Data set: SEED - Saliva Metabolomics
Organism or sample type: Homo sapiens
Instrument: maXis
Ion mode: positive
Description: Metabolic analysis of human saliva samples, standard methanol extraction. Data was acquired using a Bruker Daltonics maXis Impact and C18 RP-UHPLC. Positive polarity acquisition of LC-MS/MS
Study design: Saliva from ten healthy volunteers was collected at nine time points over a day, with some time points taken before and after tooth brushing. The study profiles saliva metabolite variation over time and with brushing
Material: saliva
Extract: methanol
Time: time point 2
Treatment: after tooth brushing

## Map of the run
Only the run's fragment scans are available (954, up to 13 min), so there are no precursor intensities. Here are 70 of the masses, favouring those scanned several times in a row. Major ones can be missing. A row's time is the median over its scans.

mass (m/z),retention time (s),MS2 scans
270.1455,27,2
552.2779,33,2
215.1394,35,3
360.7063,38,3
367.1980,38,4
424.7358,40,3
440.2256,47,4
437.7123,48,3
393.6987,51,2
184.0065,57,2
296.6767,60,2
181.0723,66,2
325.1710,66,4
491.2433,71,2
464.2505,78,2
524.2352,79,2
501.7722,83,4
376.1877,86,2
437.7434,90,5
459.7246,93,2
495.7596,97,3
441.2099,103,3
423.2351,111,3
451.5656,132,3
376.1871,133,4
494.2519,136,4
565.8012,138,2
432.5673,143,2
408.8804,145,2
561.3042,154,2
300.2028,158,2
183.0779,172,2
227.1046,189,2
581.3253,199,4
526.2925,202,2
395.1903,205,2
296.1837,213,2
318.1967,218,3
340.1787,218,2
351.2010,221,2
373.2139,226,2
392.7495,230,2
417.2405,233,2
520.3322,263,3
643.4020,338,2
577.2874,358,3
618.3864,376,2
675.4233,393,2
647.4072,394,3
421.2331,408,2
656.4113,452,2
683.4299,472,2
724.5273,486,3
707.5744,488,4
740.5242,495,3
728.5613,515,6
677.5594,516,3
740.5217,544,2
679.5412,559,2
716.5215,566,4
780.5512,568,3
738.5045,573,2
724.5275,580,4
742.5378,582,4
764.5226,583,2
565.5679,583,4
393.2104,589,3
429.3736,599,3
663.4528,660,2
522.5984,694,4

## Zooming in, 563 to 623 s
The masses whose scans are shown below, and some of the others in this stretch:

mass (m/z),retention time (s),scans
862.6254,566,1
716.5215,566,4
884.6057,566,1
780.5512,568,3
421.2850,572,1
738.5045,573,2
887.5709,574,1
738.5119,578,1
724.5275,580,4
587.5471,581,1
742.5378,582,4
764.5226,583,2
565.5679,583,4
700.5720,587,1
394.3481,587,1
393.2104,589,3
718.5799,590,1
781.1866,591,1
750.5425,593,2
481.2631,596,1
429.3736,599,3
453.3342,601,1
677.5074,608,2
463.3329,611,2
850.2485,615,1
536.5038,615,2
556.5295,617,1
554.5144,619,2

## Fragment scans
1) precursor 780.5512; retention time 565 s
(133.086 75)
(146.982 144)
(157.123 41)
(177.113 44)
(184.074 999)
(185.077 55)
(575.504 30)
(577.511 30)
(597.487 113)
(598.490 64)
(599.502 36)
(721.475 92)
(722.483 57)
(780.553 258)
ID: Best ion formula, uncertain: C42H80NNaO8P+. Confidence 0.62. Class: Glycerophospholipids.
Peak assignments:
  146.982 = C2H5NaO4P+
  157.123 = C9H17O2+
  721.475 = C39H71NaO8P+
  780.553 = precursor

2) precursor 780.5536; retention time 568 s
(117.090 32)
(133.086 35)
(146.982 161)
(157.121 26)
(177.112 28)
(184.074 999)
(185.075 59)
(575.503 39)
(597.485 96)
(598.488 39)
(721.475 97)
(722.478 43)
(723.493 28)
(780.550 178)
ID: Best ion formula, uncertain: C42H80NNaO8P+. Confidence 0.62. Class: Glycerophospholipids.
Peak assignments:
  146.982 = C2H5NaO4P+
  721.475 = C39H71NaO8P+
  780.550 = precursor

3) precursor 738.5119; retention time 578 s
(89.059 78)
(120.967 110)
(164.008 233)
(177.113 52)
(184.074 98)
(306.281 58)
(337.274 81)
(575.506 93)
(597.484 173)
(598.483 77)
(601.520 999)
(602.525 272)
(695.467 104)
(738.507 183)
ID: Best ion formula, uncertain: C41H73NO8P+. A better scan would help confirm this. Confidence 0.70.
Peak assignments:
  184.074 = C5H15NO4P+
  337.274 = C21H37O3+
  601.520 = C39H69O4+
  695.467 = C39H68O8P+
  738.507 = precursor

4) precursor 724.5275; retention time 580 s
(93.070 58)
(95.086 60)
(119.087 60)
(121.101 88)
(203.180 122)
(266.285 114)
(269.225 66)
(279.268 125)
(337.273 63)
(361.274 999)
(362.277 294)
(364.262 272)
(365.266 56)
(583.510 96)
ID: Tentatively the lipid PE O-36:5 (C41H74NO7P, [M+H]+). Confidence 0.55.
Peak assignments:
  93.070 = C7H9+
  95.086 = C7H11+
  121.101 = C9H13+
  203.180 = C15H23+
  266.285 = C18H36N+
  269.225 = C20H29+
  279.268 = C19H35O+
  337.273 = C21H37O3+
  361.274 = C23H37O3+
  364.262 = C18H39NO4P+
  583.510 = C39H67O3+

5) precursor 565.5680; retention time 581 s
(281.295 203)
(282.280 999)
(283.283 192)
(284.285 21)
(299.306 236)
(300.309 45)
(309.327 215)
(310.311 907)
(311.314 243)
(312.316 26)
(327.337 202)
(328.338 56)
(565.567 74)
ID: Likely N-[2-(hexadecanoylamino)ethyl]octadecanamide, CCCCCCCCCCCCCCCCCC(=O)NCCNC(=O)CCCCCCCCCCCCCCC or a close isomer (C36H72N2O2, [M+H]+). Confidence 0.73. Class: Fatty Acyls.
Peak assignments:
  281.295 = C18H37N2+
  282.280 = C18H36NO+
  299.306 = C18H39N2O+
  309.327 = C20H41N2+
  310.311 = C20H40NO+
  327.337 = C20H43N2O+
  565.567 = precursor

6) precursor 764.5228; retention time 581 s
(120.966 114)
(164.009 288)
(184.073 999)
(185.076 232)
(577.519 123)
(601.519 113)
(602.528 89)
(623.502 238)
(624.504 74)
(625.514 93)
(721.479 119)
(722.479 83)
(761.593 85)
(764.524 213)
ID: Best ion formula, uncertain: C41H76NNaO8P+. Confidence 0.58. Class: Glycerophospholipids.
Peak assignments:
  164.009 = C2H8NNaO4P+
  721.479 = C39H71NaO8P+
  764.524 = precursor

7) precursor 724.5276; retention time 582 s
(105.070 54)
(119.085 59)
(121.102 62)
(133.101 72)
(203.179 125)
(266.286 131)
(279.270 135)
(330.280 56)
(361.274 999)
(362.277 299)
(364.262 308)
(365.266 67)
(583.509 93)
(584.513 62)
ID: Tentatively the lipid PE O-36:5 (C41H74NO7P, [M+H]+). Confidence 0.55.
Peak assignments:
  105.070 = C8H9+
  119.085 = C9H11+
  121.102 = C9H13+
  203.179 = C15H23+
  279.270 = C19H35O+
  330.280 = C22H36NO+
  361.274 = C23H37O3+
  364.262 = C18H39NO4P+
  583.509 = C39H67O3+

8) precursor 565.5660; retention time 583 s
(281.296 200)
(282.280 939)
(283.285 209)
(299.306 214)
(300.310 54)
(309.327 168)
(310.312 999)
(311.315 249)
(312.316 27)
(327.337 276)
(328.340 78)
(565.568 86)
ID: The ion is C36H73N2O2+. Confidence 1.00. Class: Fatty Acyls.
Peak assignments:
  281.296 = C18H37N2+
  282.280 = C18H36NO+
  299.306 = C18H39N2O+
  309.327 = C20H41N2+
  327.337 = C20H43N2O+
  565.568 = precursor

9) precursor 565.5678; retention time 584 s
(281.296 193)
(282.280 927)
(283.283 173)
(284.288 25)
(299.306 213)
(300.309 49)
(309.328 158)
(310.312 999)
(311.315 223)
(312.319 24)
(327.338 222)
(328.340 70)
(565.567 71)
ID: Likely N-[2-(hexadecanoylamino)ethyl]octadecanamide, CCCCCCCCCCCCCCCCCC(=O)NCCNC(=O)CCCCCCCCCCCCCCC or a close isomer (C36H72N2O2, [M+H]+). Confidence 0.73. Class: Fatty Acyls.
Peak assignments:
  281.296 = C18H37N2+
  282.280 = C18H36NO+
  299.306 = C18H39N2O+
  309.328 = C20H41N2+
  310.312 = C20H40NO+
  327.338 = C20H43N2O+
  565.567 = precursor

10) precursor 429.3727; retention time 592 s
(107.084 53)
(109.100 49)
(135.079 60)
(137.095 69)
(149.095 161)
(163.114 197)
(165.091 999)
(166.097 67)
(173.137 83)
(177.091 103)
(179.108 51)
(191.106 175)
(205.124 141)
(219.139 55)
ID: The ion is C29H49O2+. Confidence 0.94. Class: Prenol lipids. A better scan would help confirm this.
Peak assignments:
  109.100 = C8H13+
  165.091 = C10H13O2+
  177.091 = C11H13O2+
  191.106 = C12H15O2+
  219.139 = C14H19O2+

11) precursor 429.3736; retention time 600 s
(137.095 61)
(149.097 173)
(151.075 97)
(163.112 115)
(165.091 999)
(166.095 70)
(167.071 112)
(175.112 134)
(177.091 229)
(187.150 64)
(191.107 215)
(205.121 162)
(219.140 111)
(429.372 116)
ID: Best ion formula, uncertain: C29H49O2+. Confidence 0.58.
Peak assignments:
  149.097 = C10H13O+
  151.075 = C9H11O2+
  163.112 = C11H15O+
  165.091 = C10H13O2+
  175.112 = C12H15O+
  177.091 = C11H13O2+
  191.107 = C12H15O2+
  429.372 = precursor

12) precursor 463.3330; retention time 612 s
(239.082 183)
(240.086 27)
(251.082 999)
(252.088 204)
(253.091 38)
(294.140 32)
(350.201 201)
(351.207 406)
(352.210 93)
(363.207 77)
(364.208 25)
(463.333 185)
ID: [M+H]+ of C30H42N2O2; a weak lead is 1,4-bis(octylamino)anthracene-9,10-dione, CCCCCCCCNc1ccc(NCCCCCCCC)c2c1C(=O)c1ccccc1C2=O or something close to it. Confidence 0.52. Class: Anthracenes.
Peak assignments:
  239.082 = C14H11N2O2+
  251.082 = C15H11N2O2+
  350.201 = C22H26N2O2+•
  351.207 = C22H27N2O2+
  363.207 = C23H27N2O2+
  463.333 = precursor
Candidates for C30H42N2O2 [M+H]+, with the chance of each:
  1,4-bis(octylamino)anthracene-9,10-dione, CCCCCCCCNc1ccc(NCCCCCCCC)c2c1C(=O)c1ccccc1C2=O: 26%
  1,4-bis(2-ethylhexylamino)anthracene-9,10-dione, CCCCC(CC)CNc1ccc(NCC(CC)CCCC)c2c1C(=O)c1ccccc1C2=O: 26%
  not listed: 48%

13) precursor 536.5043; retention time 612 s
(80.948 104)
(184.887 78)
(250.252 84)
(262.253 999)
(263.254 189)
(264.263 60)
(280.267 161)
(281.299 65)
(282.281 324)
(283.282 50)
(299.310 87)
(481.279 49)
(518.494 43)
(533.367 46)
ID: Tentatively the lipid Cer 34:2;O2 (C34H65NO3, [M+H]+). Another ion of the same compound would help confirm this. Confidence 0.53.
Peak assignments:
  250.252 = C17H32N+
  262.253 = C18H32N+
  518.494 = C34H64NO2+

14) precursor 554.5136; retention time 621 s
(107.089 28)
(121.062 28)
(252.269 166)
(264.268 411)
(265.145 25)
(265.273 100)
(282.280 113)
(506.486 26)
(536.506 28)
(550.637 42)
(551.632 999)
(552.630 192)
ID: The ion is C34H68NO4+. Much of the strong signal is not assigned to this ion.

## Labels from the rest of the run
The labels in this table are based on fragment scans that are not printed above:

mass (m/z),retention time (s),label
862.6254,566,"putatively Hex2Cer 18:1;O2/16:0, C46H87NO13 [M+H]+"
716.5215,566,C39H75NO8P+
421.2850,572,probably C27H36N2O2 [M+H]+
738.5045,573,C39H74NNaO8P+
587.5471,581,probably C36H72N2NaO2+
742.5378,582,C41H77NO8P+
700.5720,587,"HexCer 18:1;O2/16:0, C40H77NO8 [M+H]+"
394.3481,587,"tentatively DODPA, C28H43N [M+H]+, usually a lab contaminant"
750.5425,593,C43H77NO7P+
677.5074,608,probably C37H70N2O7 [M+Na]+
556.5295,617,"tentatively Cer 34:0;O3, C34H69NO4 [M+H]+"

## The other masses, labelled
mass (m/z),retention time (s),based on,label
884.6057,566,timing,probably [M+Na]+ of the molecule that gives 862.6254 (putatively Hex2Cer 18:1;O2/16:0)
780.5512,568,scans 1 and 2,tentatively C42H80NNaO8P+
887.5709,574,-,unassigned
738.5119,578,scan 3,tentatively C41H73NO8P+
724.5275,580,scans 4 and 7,"tentatively PE O-36:5, C41H74NO7P [M+H]+"
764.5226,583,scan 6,tentatively C41H76NNaO8P+
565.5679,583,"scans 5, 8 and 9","likely N-[2-(hexadecanoylamino)ethyl]octadecanamide or an isomer, C36H72N2O2 [M+H]+, usually a lab contaminant"
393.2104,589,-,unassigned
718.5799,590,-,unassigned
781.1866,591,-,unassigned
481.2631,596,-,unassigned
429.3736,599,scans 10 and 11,probably C29H49O2+
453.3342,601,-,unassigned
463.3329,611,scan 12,"tentatively 1,4-bis(octylamino)anthracene-9,10-dione or an isomer, C30H42N2O2 [M+H]+, usually a lab contaminant"
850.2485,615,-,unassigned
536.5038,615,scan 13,"tentatively Cer 34:2;O2, C34H65NO3 [M+H]+"
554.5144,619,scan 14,probably C34H68NO4+ (the spectrum may be mixed)

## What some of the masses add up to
- At 566 s, 2 masses probably come from one molecule, putatively Hex2Cer 18:1;O2/16:0 (C46H87NO13): 862.6254 [M+H]+ and 884.6057 [M+Na]+.